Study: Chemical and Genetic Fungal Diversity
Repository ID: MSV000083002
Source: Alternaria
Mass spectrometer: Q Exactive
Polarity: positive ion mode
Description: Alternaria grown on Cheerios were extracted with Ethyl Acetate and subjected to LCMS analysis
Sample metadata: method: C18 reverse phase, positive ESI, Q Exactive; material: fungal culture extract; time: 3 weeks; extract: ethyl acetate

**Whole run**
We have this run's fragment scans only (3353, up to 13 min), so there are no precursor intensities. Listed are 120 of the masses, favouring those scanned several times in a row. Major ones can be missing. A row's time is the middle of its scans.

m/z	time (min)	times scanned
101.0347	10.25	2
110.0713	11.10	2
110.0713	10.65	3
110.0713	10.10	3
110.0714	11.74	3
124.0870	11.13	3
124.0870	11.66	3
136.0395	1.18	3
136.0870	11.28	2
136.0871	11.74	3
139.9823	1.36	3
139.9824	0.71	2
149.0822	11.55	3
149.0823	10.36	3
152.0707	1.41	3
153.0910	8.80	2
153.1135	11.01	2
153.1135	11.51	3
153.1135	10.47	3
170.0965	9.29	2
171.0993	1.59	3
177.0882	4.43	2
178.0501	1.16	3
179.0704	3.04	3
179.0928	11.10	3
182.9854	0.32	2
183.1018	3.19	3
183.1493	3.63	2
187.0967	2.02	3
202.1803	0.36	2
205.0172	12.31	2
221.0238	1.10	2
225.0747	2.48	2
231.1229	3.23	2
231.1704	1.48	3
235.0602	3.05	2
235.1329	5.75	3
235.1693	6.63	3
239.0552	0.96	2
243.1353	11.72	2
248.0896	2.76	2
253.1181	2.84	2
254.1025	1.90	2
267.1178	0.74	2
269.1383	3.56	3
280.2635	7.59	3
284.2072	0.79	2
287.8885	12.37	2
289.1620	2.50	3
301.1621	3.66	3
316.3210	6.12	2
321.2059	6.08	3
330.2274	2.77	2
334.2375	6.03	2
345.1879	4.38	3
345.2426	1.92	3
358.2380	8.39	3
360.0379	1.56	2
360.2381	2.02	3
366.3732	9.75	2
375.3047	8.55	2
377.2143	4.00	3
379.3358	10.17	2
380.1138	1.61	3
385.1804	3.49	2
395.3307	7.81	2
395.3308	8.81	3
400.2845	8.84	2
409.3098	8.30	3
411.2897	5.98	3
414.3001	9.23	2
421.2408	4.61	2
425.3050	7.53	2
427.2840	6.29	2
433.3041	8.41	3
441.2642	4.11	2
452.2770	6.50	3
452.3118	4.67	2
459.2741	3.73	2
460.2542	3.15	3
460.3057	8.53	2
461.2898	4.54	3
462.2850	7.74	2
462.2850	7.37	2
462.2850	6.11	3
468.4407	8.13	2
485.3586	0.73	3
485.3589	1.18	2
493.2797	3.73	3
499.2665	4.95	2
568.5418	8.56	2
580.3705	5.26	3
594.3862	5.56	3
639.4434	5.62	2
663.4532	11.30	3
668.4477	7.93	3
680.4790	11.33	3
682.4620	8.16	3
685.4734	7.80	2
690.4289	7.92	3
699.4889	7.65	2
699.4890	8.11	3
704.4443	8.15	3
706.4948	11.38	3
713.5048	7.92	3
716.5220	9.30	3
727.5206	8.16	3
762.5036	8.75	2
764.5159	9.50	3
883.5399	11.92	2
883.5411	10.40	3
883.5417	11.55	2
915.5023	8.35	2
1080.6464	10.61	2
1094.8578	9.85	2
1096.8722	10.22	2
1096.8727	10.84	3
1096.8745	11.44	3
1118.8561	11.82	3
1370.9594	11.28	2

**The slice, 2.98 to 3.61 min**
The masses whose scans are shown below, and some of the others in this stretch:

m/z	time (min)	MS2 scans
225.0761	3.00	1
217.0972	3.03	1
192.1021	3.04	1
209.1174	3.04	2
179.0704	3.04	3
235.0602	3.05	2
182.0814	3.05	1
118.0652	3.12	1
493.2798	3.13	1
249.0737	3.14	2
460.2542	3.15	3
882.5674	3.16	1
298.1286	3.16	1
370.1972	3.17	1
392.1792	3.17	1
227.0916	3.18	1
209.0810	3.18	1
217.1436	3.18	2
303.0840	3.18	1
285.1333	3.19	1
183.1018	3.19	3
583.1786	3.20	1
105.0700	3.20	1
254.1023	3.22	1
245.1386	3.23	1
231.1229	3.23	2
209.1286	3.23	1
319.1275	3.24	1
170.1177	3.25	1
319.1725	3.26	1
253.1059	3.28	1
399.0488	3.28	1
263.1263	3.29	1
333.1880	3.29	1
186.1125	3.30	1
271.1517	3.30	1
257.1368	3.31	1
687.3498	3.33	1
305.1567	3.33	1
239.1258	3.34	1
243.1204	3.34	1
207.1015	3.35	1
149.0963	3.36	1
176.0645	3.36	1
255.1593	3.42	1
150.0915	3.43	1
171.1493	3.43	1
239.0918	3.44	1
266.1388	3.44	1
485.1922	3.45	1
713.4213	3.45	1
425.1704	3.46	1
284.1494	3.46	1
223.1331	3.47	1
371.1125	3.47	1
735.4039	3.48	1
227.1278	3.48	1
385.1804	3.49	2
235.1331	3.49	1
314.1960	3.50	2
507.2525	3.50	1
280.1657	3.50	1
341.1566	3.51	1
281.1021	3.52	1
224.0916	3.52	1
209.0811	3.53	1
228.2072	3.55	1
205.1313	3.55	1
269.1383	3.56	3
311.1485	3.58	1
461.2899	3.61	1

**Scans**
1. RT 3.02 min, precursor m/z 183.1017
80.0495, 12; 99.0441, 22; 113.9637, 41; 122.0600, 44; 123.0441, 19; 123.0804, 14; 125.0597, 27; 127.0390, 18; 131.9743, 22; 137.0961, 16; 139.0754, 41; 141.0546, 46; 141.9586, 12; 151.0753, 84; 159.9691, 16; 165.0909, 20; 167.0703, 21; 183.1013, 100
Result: Composition C10H15O3+; not identified further. Confidence 0.93.
Annotated peaks: 183.1013 C10H15O3+ precursor | 167.0703 C9H11O3+ (loss of CH4) | 165.0909 C10H13O2+ (loss of H2O) | 151.0753 C9H11O2+ (loss of CH4O) | 141.0546 C7H9O3+ (loss of C3H6) | 139.0754 C8H11O2+ (loss of C2H4O) | 137.0961 C9H13O+ (loss of CH2O2) | 127.0390 C6H7O3+ (loss of C4H8) | 125.0597 C7H9O2+ (loss of C3H6O) | 123.0804 C8H11O+ (loss of C2H4O2) | 123.0441 C7H7O2+ (loss of C3H8O) | 99.0441 C5H7O2+ (loss of C5H8O)

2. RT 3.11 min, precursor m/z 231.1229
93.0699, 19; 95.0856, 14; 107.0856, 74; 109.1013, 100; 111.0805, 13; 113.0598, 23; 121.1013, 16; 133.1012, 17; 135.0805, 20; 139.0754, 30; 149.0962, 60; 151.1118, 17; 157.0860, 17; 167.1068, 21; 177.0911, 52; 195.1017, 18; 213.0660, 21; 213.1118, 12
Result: C11H19O5+; most likely C11H18O5 as [M+H]+. No structure assigned. Confidence 0.91.
Annotated peaks: 213.1118 C11H17O4+ (loss of H2O) | 195.1017 C11H15O3+ (loss of 2 H2O) | 177.0911 C11H13O2+ (loss of 3 H2O) | 167.1068 C10H15O2+ (loss of CH2O2 + H2O) | 157.0860 C8H13O3+ (loss of C3H6O2) | 151.1118 C10H15O+ (loss of CH4O4) | 149.0962 C10H13O+ | 139.0754 C8H11O2+ (loss of C3H8O3) | 135.0805 C9H11O+ | 133.1012 C10H13+ | 121.1013 C9H13+ | 113.0598 C6H9O2+ | 111.0805 C7H11O+ | 109.1013 C8H13+ | 107.0856 C8H11+ | 95.0856 C7H11+ | 93.0699 C7H9+

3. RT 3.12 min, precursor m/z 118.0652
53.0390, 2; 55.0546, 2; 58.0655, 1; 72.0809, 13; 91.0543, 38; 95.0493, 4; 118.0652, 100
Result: Composition C8H8N+; not identified further. Confidence 1.00.
Annotated peaks: 118.0652 C8H8N+ precursor | 91.0543 C7H7+ (loss of HCN) | 53.0390 C4H5+ (loss of C4H3N)

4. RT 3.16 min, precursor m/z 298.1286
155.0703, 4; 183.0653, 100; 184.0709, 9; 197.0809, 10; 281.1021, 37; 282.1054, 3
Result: C14H20NO6+; most likely C14H16O6 as [M+NH4]+. No structure assigned. Confidence 0.99.
Possible structures for C14H16O6 [M+NH4]+ (probability): 8% COc1cc(C(C)(O)C2OC(=O)C=C2C)oc(=O)c1C (in silico) | 6% COC1=CC(=O)OC2(C)C1C1C(OC)=CC(=O)OC12C | 86% none of these
Annotated peaks: 281.1021 C14H17O6+ (loss of NH3) | 197.0809 C10H13O4+ | 183.0653 C9H11O4+

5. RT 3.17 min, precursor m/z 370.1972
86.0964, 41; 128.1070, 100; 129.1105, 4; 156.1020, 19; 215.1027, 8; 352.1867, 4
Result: C17H28N3O6+; most likely C17H27N3O6 as [M+H]+. No structure assigned. Confidence 0.86. Class: Carboxylic acids and derivatives.
Annotated peaks: 215.1027 C9H15N2O4+ | 156.1020 C8H14NO2+ | 128.1070 C7H14NO+ | 86.0964 C5H12N+

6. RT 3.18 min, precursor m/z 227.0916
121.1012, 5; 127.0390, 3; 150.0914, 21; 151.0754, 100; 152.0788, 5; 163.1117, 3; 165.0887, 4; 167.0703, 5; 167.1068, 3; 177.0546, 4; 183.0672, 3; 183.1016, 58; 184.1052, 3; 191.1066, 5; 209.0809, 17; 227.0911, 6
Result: C11H15O5+; most likely C11H14O5 as [M+H]+. No structure assigned. Confidence 0.93.
Possible structures for C11H14O5 [M+H]+ (probability): 7% COC1=CC(=O)OC2(C)OCC(C)C(O)=C12 | 3% Sarracenin, COC(=O)C1=COC2OC3CC1C2C(C)O3 | 3% COC(=O)C1=COC2OC3OC(C)CC2C13 | 87% none of these
Annotated peaks: 227.0911 C11H15O5+ precursor | 209.0809 C11H13O4+ (loss of H2O) | 183.1016 C10H15O3+ (loss of CO2) | 167.0703 C9H11O3+ (loss of C2H4O2) | 151.0754 C9H11O2+ (loss of C2H4O3) | 121.1012 C9H13+

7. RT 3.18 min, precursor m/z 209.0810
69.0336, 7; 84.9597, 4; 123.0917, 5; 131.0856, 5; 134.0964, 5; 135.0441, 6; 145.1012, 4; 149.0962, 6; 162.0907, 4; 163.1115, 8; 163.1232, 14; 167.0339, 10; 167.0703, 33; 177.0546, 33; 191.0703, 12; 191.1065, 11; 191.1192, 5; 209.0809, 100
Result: Appears at about the same time as scan 6, and together they fit one molecule, C11H14O5, as [M+H]+ there and [M+H-H2O]+ here. That would make the ion C11H13O4+.
Annotated peaks: 209.0809 C11H13O4+ precursor | 191.0703 C11H11O3+ (loss of H2O) | 177.0546 C10H9O3+ (loss of CH4O) | 167.0703 C9H11O3+ (loss of C2H2O) | 167.0339 C8H7O4+ (loss of C3H6) | 135.0441 C8H7O2+ (loss of C3H6O2) | 131.0856 C10H11+ (loss of CH2O4) | 69.0336 C4H5O+

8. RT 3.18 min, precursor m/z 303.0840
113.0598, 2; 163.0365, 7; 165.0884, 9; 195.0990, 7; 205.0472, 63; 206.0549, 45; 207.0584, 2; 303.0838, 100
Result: Appears at about the same time as scan 4, and the two masses fit one molecule, C14H16O6, as [M+NH4]+ there and [M+Na]+ here. So this ion is probably C14H16NaO6+.
Possible structures for C14H16O6 [M+Na]+ (probability): 14% COc1cc(C(C)(O)C2OC(=O)C=C2C)oc(=O)c1C (in silico) | 4% COC1=CC(=O)OC2(C)C1C1C(OC)=CC(=O)OC12C | 82% none of these
Annotated peaks: 303.0838 C14H16NaO6+ precursor | 206.0549 C9H11NaO4+• | 205.0472 C9H10NaO4+ (loss of C5H6O2) | 163.0365 C7H8NaO3+

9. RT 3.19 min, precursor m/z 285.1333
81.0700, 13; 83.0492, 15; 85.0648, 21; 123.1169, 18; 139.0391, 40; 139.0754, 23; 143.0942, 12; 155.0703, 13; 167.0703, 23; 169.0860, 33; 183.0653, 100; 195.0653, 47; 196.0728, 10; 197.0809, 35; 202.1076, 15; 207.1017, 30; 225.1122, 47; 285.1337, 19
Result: C14H21O6+; most likely C14H20O6 as [M+H]+. No structure assigned. Confidence 0.99.
Annotated peaks: 285.1337 C14H21O6+ precursor | 225.1122 C12H17O4+ (loss of C2H4O2) | 207.1017 C12H15O3+ (loss of C2H6O3) | 197.0809 C10H13O4+ (loss of C4H8O2) | 196.0728 C10H12O4+• | 195.0653 C10H11O4+ (loss of C4H10O2) | 183.0653 C9H11O4+ | 169.0860 C9H13O3+ | 167.0703 C9H11O3+ | 155.0703 C8H11O3+ | 139.0754 C8H11O2+ | 139.0391 C7H7O3+ | 123.1169 C9H15+ | 85.0648 C5H9O+ | 83.0492 C5H7O+ | 81.0700 C6H9+

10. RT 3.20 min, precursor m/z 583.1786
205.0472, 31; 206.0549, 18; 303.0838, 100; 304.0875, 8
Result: Appears at about the same time as scan 4, and the two masses fit one molecule, C14H16O6, as [M+NH4]+ there and [2M+Na]+ here. The ion is then C28H32NaO12+.
Annotated peaks: 303.0838 C14H16NaO6+ | 206.0549 C9H11NaO4+• | 205.0472 C9H10NaO4+

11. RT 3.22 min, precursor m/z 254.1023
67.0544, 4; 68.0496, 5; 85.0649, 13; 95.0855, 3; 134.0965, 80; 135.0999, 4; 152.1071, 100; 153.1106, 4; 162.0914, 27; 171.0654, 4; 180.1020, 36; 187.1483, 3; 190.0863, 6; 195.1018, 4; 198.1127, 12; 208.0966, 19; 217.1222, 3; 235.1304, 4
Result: Composition C12H16NO5+; not identified further. Confidence 0.99.
Annotated peaks: 208.0966 C11H14NO3+ (loss of CH2O2) | 198.1127 C10H16NO3+ (loss of C2O2) | 195.1018 C11H15O3+ (loss of CHNO2) | 190.0863 C11H12NO2+ (loss of CH2O2 + H2O) | 180.1020 C10H14NO2+ (loss of C2H2O3) | 162.0914 C10H12NO+ (loss of C2H4O4) | 152.1071 C9H14NO+ | 134.0965 C9H12N+ | 85.0649 C5H9O+ | 68.0496 C4H6N+ | 67.0544 C5H7+

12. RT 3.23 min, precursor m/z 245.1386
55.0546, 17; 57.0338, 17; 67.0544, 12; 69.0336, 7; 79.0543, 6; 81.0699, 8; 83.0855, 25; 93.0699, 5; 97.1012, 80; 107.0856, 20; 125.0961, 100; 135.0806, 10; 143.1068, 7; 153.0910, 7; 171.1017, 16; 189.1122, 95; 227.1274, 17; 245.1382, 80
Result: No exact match. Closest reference: Diethyl 2-methyl-3-oxosuccinate, CCOC(=O)C(=O)C(C)C(=O)OCC ([M+H]+ 203.0914), shifted by +42.0470 (+C3H6). Ion C12H21O5+, neutral C12H20O5. Treat the relationship as a lead only.
Annotated peaks: 245.1382 C12H21O5+ precursor | 189.1122 C9H17O4+ (loss of C3H4O) | 171.1017 C9H15O3+ (loss of C3H6O2) | 153.0910 C9H13O2+ (loss of C3H8O3) | 135.0806 C9H11O+ | 125.0961 C8H13O+ | 107.0856 C8H11+ | 97.1012 C7H13+ | 93.0699 C7H9+ | 83.0855 C6H11+ | 81.0699 C6H9+ | 79.0543 C6H7+ | 69.0336 C4H5O+ | 67.0544 C5H7+ | 57.0338 C3H5O+ | 55.0546 C4H7+

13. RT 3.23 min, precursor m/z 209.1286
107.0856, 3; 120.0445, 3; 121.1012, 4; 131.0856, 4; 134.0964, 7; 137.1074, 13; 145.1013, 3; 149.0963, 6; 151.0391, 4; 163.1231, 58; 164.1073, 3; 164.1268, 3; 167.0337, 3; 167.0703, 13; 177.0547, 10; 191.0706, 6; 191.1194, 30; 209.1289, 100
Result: Composition C11H17N2O2+; not identified further. Confidence 0.98.
Annotated peaks: 209.1289 C11H17N2O2+ precursor | 164.1073 C10H14NO+ (loss of CH3NO) | 163.1231 C10H15N2+ (loss of CH2O2) | 149.0963 C10H13O+ (loss of CH4N2O) | 137.1074 C8H13N2+ (loss of C3H4O2) | 134.0964 C9H12N+ (loss of C2H5NO2) | 131.0856 C10H11+ (loss of CH6N2O2) | 121.1012 C9H13+ (loss of C2H4N2O2) | 120.0445 C7H6NO+ (loss of C4H11NO) | 107.0856 C8H11+

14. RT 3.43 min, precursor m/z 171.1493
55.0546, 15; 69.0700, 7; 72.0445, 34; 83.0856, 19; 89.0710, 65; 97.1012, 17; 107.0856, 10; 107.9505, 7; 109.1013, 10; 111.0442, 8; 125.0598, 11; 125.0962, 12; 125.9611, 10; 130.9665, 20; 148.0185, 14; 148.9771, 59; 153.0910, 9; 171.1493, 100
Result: Tentatively 3-Cyclohexyl-1,1-dimethylurea, CN(C)C(=O)NC1CCCCC1 (C9H18N2O, [M+H]+). Confidence 0.55.
Possible structures for C9H18N2O [M+H]+ (probability): 55% 3-Cyclohexyl-1,1-dimethylurea, CN(C)C(=O)NC1CCCCC1 | 45% none of these
Annotated peaks: 171.1493 C9H19N2O+ precursor | 125.0962 C8H13O+ (loss of CH6N2) | 109.1013 C8H13+ (loss of CH6N2O) | 107.0856 C8H11+ | 97.1012 C7H13+ (loss of C2H6N2O) | 89.0710 C3H9N2O+ (loss of C6H10) | 83.0856 C6H11+ (loss of C3H8N2O) | 72.0445 C3H6NO+ (loss of C6H13N) | 69.0700 C5H9+ | 55.0546 C4H7+

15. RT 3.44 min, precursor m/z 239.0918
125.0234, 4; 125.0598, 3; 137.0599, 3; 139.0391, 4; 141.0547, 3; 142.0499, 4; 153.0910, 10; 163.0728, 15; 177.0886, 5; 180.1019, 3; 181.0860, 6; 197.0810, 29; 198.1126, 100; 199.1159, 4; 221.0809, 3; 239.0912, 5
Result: C12H15O5+; most likely C12H14O5 as [M+H]+. No structure assigned. Much of the strong signal is not assigned to this ion.

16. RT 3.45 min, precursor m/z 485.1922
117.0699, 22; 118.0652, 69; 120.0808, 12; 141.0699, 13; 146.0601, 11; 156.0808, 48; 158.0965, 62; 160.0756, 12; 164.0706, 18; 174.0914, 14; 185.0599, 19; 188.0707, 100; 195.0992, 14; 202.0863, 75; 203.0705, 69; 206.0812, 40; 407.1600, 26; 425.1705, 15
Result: Best ion formula, uncertain: C25H29N2O8+. Confidence 0.51.
Possible structures for C25H28N2O8 [M+H]+ (probability): 16% CC(=O)OC(c1ccccc1)C(NC(=O)C1(N)CCC(O)(c2ccccc2)C1OC(C)=O)C(=O)O | 84% none of these
Annotated peaks: 425.1705 C23H25N2O6+ (loss of C2H4O2) | 407.1600 C23H23N2O5+ (loss of C2H6O3) | 206.0812 C11H12NO3+ | 203.0705 C12H11O3+ | 202.0863 C12H12NO2+ | 188.0707 C11H10NO2+ | 185.0599 C12H9O2+ | 174.0914 C11H12NO+ | 164.0706 C9H10NO2+ | 160.0756 C10H10NO+ | 158.0965 C11H12N+ | 156.0808 C11H10N+ | 146.0601 C9H8NO+ | 141.0699 C11H9+ | 120.0808 C8H10N+ | 118.0652 C8H8N+ | 117.0699 C9H9+

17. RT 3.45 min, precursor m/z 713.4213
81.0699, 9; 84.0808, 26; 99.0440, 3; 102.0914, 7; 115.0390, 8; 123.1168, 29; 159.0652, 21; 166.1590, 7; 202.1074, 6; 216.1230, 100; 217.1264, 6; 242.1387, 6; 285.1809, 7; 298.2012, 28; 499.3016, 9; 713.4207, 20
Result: Best ion formula, uncertain: C36H61N2O12+. Confidence 0.67.
Annotated peaks: 713.4207 C36H61N2O12+ precursor | 499.3016 C25H43N2O8+ | 298.2012 C16H28NO4+ | 285.1809 C14H25N2O4+ | 242.1387 C12H20NO4+ | 216.1230 C10H18NO4+ | 202.1074 C9H16NO4+ | 166.1590 C11H20N+ | 159.0652 C7H11O4+ | 123.1168 C9H15+ | 115.0390 C5H7O3+ | 102.0914 C5H12NO+ | 84.0808 C5H10N+ | 81.0699 C6H9+

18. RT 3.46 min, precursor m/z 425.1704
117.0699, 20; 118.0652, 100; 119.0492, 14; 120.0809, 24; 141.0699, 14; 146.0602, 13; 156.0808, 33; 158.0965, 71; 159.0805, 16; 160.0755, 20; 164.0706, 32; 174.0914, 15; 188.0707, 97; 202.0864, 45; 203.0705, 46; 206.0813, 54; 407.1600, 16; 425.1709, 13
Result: C23H25N2O6+; most likely C23H24N2O6 as [M+H]+. No structure assigned. Confidence 0.75. Class: Carboxylic acids and derivatives.
Annotated peaks: 425.1709 C23H25N2O6+ precursor | 407.1600 C23H23N2O5+ (loss of H2O) | 206.0813 C11H12NO3+ | 203.0705 C12H11O3+ | 202.0864 C12H12NO2+ | 188.0707 C11H10NO2+ | 174.0914 C11H12NO+ | 164.0706 C9H10NO2+ | 160.0755 C10H10NO+ | 159.0805 C11H11O+ | 158.0965 C11H12N+ | 156.0808 C11H10N+ | 146.0602 C9H8NO+ | 141.0699 C11H9+ | 120.0809 C8H10N+ | 119.0492 C8H7O+ | 118.0652 C8H8N+ | 117.0699 C9H9+

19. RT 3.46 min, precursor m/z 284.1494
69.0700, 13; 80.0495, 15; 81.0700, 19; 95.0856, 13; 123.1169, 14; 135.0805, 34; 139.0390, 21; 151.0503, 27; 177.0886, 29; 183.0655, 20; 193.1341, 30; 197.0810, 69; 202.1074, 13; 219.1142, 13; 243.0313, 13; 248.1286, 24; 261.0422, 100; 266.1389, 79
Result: Composition C14H22NO5+; not identified further. Confidence 0.99.
Annotated peaks: 266.1389 C14H20NO4+ (loss of H2O) | 248.1286 C14H18NO3+ (loss of 2 H2O) | 202.1074 C9H16NO4+ (loss of C5H6O) | 197.0810 C10H13O4+ (loss of C4H9NO) | 183.0655 C9H11O4+ | 139.0390 C7H7O3+ | 135.0805 C9H11O+ | 123.1169 C9H15+ | 95.0856 C7H11+ | 81.0700 C6H9+ | 69.0700 C5H9+

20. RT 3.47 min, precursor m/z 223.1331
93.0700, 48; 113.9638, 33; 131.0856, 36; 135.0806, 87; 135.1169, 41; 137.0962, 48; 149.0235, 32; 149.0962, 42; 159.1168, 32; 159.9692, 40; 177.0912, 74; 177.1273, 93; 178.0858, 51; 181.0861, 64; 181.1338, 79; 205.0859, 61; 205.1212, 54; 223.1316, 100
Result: C13H19O3+; most likely C13H18O3 as [M+H]+. No structure assigned. Confidence 0.75.
Annotated peaks: 223.1316 C13H19O3+ precursor | 181.0861 C10H13O3+ (loss of C3H6) | 177.1273 C12H17O+ (loss of CH2O2) | 177.0912 C11H13O2+ (loss of C2H6O) | 159.1168 C12H15+ (loss of CH2O2 + H2O) | 149.0962 C10H13O+ (loss of C3H6O2) | 137.0962 C9H13O+ (loss of C4H6O2) | 135.1169 C10H15+ (loss of C3H4O3) | 135.0806 C9H11O+ (loss of C4H8O2) | 131.0856 C10H11+ (loss of C3H8O3) | 93.0700 C7H9+

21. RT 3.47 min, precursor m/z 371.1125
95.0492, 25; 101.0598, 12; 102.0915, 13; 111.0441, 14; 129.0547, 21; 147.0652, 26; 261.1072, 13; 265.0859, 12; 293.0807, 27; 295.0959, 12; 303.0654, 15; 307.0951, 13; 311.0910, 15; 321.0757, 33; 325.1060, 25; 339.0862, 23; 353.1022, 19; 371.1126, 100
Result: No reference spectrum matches. No formula scored well. Mass differences fit H2O to 353.1022, CH4O to 339.0862, CH2O2 to 325.1060, C2H4O2 to 311.0910. Fragments with one fitting formula: 147.0652 C6H11O4+, 129.0547 C6H9O3+, 111.0441 C6H7O2+, 102.0915 C5H12NO+, 101.0598 C5H9O2+, 95.0492 C6H7O+.

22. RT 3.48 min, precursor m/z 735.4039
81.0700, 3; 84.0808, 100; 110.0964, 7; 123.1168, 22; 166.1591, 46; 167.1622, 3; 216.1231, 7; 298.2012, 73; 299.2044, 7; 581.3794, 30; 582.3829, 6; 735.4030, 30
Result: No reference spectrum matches. No formula scored well. Fragments with one fitting formula: 166.1591 C11H20N+, 123.1168 C9H15+, 110.0964 C7H12N+, 84.0808 C5H10N+.

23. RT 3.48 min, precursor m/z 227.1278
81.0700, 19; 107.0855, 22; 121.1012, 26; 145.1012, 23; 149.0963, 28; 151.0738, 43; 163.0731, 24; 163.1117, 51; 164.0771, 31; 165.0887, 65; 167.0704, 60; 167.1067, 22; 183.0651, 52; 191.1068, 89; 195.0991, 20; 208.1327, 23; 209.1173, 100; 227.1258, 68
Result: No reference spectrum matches. No formula scored well. Mass differences fit H2O to 209.1173, 2 H2O to 191.1068, C2H4O2 to 167.1067, CH2O2 + H2O to 163.1117. Fragments with one fitting formula: 163.1117 C11H15O+, 149.0963 C10H13O+, 121.1012 C9H13+, 107.0855 C8H11+, 81.0700 C6H9+.

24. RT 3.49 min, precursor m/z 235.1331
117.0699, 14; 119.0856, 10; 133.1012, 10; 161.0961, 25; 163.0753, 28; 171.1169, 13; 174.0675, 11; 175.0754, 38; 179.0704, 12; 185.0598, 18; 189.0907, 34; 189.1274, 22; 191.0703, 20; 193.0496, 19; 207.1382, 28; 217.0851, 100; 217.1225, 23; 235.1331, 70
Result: Composition C14H19O3+; not identified further. Confidence 0.98.
Annotated peaks: 235.1331 C14H19O3+ precursor | 217.1225 C14H17O2+ (loss of H2O) | 207.1382 C13H19O2+ (loss of CO) | 191.0703 C11H11O3+ (loss of C3H8) | 189.1274 C13H17O+ (loss of CH2O2) | 189.0907 C12H13O2+ (loss of C2H6O) | 179.0704 C10H11O3+ (loss of C4H8) | 175.0754 C11H11O2+ (loss of C3H8O) | 174.0675 C11H10O2+• | 171.1169 C13H15+ (loss of CH2O2 + H2O) | 163.0753 C10H11O2+ (loss of C4H8O) | 161.0961 C11H13O+ (loss of C3H6O2) | 133.1012 C10H13+ | 119.0856 C9H11+ | 117.0699 C9H9+

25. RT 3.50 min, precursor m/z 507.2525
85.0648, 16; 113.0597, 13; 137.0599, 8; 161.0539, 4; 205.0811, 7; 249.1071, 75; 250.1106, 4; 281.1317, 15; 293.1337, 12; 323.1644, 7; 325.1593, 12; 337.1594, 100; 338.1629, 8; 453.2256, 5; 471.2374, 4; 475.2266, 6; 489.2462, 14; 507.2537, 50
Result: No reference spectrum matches. No formula scored well. Fragments with one fitting formula: 137.0599 C8H9O2+, 113.0597 C6H9O2+, 85.0648 C5H9O+.

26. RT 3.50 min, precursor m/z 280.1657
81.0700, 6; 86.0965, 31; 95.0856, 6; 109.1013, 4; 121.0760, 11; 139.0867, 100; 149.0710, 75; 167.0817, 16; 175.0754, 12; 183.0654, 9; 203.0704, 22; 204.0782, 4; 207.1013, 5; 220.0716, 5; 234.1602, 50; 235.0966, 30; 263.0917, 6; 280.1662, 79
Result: C14H22N3O3+; most likely C14H21N3O3 as [M+H]+. No structure assigned. Confidence 0.83.
Annotated peaks: 280.1662 C14H22N3O3+ precursor | 234.1602 C13H20N3O+ (loss of CH2O2) | 207.1013 C12H15O3+ (loss of C2H7N3) | 175.0754 C11H11O2+ | 167.0817 C8H11N2O2+ | 149.0710 C8H9N2O+ | 139.0867 C7H11N2O+ | 121.0760 C7H9N2+ | 109.1013 C8H13+ | 95.0856 C7H11+ | 86.0965 C5H12N+ | 81.0700 C6H9+

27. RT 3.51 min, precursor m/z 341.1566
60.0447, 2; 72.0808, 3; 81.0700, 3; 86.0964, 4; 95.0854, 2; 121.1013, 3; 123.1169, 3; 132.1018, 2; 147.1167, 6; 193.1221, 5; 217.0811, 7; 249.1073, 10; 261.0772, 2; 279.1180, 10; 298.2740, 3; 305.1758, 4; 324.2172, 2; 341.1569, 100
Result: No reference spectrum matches. No formula scored well. Fragments with one fitting formula: 147.1167 C11H15+, 132.1018 C6H14NO2+, 123.1169 C9H15+, 121.1013 C9H13+, 95.0854 C7H11+, 86.0964 C5H12N+, 81.0700 C6H9+, 72.0808 C4H10N+, 60.0447 C2H6NO+.

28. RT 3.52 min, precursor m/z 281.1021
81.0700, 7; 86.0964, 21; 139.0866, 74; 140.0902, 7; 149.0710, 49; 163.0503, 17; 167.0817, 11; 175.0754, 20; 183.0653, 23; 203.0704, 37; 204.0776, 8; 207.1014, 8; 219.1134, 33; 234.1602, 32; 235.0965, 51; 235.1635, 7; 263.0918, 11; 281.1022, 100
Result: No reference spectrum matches. No formula scored well. Mass differences fit H2O to 263.0918, CH2O2 to 235.0965, C2H2O3 to 207.1014. Fragments with one fitting formula: 139.0866 C7H11N2O+, 86.0964 C5H12N+, 81.0700 C6H9+.

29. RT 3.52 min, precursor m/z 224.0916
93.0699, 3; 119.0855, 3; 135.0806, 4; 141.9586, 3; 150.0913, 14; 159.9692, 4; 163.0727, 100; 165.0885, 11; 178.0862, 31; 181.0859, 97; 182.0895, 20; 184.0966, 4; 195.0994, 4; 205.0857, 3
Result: C11H14NO4+; most likely C11H13NO4 as [M+H]+. No structure assigned. Confidence 0.92.
Annotated peaks: 181.0859 C10H13O3+ (loss of HNCO) | 178.0862 C10H12NO2+ (loss of CH2O2) | 150.0913 C9H12NO+ (loss of C2H2O3)

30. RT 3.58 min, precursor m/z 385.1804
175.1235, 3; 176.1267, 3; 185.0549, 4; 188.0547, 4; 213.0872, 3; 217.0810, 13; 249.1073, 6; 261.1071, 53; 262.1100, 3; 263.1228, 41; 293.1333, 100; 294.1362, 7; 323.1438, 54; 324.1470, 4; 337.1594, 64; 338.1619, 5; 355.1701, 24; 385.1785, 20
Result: Tentatively COCN(CO)c1nc(N(CO)COC)nc(N(COC)COC)n1 (C13H26N6O6, [M+Na]+). Confidence 0.53. Class: Organonitrogen compounds.
Possible structures for C13H26N6O6 [M+Na]+ (probability): 53% COCN(CO)c1nc(N(CO)COC)nc(N(COC)COC)n1 | 10% COCN(COC)c1nc(N(CO)CO)nc(N(COC)COC)n1 | 37% none of these
Annotated peaks: 385.1785 C13H26N6NaO6+ precursor | 355.1701 C12H24N6NaO5+ (loss of CH2O) | 337.1594 C12H22N6NaO4+ (loss of CH4O2) | 323.1438 C11H20N6NaO4+ (loss of C2H6O2) | 293.1333 C10H18N6NaO3+ (loss of C3H8O3) | 263.1228 C9H16N6NaO2+ | 261.1071 C8H15N5O5+•

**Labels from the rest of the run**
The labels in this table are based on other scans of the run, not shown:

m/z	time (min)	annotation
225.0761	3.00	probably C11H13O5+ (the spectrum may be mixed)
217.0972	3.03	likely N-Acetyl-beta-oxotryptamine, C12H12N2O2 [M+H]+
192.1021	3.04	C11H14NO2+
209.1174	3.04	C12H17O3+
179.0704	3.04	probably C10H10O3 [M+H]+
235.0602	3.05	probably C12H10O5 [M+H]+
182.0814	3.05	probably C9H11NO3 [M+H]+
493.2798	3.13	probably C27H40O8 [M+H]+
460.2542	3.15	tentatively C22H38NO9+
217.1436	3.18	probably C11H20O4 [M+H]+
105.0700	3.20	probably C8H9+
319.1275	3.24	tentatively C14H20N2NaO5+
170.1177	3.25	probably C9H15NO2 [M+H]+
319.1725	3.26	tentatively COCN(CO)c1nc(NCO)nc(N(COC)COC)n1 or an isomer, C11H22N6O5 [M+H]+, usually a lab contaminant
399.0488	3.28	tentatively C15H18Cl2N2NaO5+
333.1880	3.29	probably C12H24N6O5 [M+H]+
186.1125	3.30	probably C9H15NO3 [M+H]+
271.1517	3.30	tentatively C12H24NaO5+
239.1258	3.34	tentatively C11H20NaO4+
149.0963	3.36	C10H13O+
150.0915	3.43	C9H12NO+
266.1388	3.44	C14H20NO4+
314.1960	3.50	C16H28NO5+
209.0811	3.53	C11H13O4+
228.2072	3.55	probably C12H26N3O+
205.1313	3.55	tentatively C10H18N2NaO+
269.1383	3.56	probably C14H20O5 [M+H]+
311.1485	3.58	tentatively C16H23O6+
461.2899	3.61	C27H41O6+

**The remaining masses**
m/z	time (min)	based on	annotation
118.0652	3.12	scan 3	C8H8N+
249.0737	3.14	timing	probably [M+Na]+ of the molecule that gives 227.0916 (C11H14O5)
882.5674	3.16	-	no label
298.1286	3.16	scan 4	probably C14H16O6 [M+NH4]+
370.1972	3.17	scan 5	probably C17H27N3O6 [M+H]+
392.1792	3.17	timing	probably [M+Na]+ of the molecule that gives 370.1972 (C17H27N3O6)
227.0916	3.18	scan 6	probably C11H14O5 [M+H]+
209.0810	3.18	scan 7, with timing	probably [M+H-H2O]+ of the molecule that gives 227.0916 (C11H14O5)
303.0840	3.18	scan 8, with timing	probably [M+Na]+ of the molecule that gives 298.1286 (C14H16O6)
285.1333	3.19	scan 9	probably C14H20O6 [M+H]+
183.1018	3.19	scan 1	C10H15O3+
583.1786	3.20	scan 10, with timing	probably [2M+Na]+ of the molecule that gives 298.1286 (C14H16O6)
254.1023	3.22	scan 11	C12H16NO5+
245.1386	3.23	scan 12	probably C12H20O5 [M+H]+
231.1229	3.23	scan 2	probably C11H18O5 [M+H]+
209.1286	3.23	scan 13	C11H17N2O2+
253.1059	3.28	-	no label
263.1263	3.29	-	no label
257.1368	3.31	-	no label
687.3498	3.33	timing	probably [2M+Na]+ of the molecule that gives 333.1880 (C12H24N6O5)
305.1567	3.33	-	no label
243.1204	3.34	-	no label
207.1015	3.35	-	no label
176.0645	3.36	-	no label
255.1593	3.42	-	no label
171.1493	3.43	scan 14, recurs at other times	tentatively 3-Cyclohexyl-1,1-dimethylurea, C9H18N2O [M+H]+ (perhaps background, or a peak's tail)
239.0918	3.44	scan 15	probably C12H14O5 [M+H]+ (the spectrum may be mixed)
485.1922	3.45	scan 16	tentatively C25H29N2O8+
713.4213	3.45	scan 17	tentatively C36H61N2O12+
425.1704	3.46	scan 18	probably C23H24N2O6 [M+H]+
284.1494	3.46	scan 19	C14H22NO5+
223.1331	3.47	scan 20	probably C13H18O3 [M+H]+
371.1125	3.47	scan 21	no label
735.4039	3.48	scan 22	no label
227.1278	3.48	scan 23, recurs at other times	no label (perhaps background, or a peak's tail)
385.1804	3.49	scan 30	tentatively COCN(CO)c1nc(N(CO)COC)nc(N(COC)COC)n1, C13H26N6O6 [M+Na]+, usually a lab contaminant
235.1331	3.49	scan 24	C14H19O3+
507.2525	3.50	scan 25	no label
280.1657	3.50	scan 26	probably C14H21N3O3 [M+H]+
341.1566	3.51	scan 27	no label
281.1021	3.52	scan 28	no label
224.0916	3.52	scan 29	probably C11H13NO4 [M+H]+

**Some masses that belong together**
- At 3.16 min, 3 masses probably come from one molecule, C14H16O6: 298.1286 [M+NH4]+, 303.0840 [M+Na]+ and 583.1786 [2M+Na]+.
- At 3.17 min, 2 masses probably come from one molecule, C17H27N3O6: 370.1972 [M+H]+ and 392.1792 [M+Na]+.
- At 3.18 min, 3 masses probably come from one molecule, C11H14O5: 227.0916 [M+H]+, 249.0737 [M+Na]+ and 209.0810 [M+H-H2O]+.
- At 3.29 min, 2 masses probably come from one molecule, C12H24N6O5: 333.1880 [M+H]+ and 687.3498 [2M+Na]+.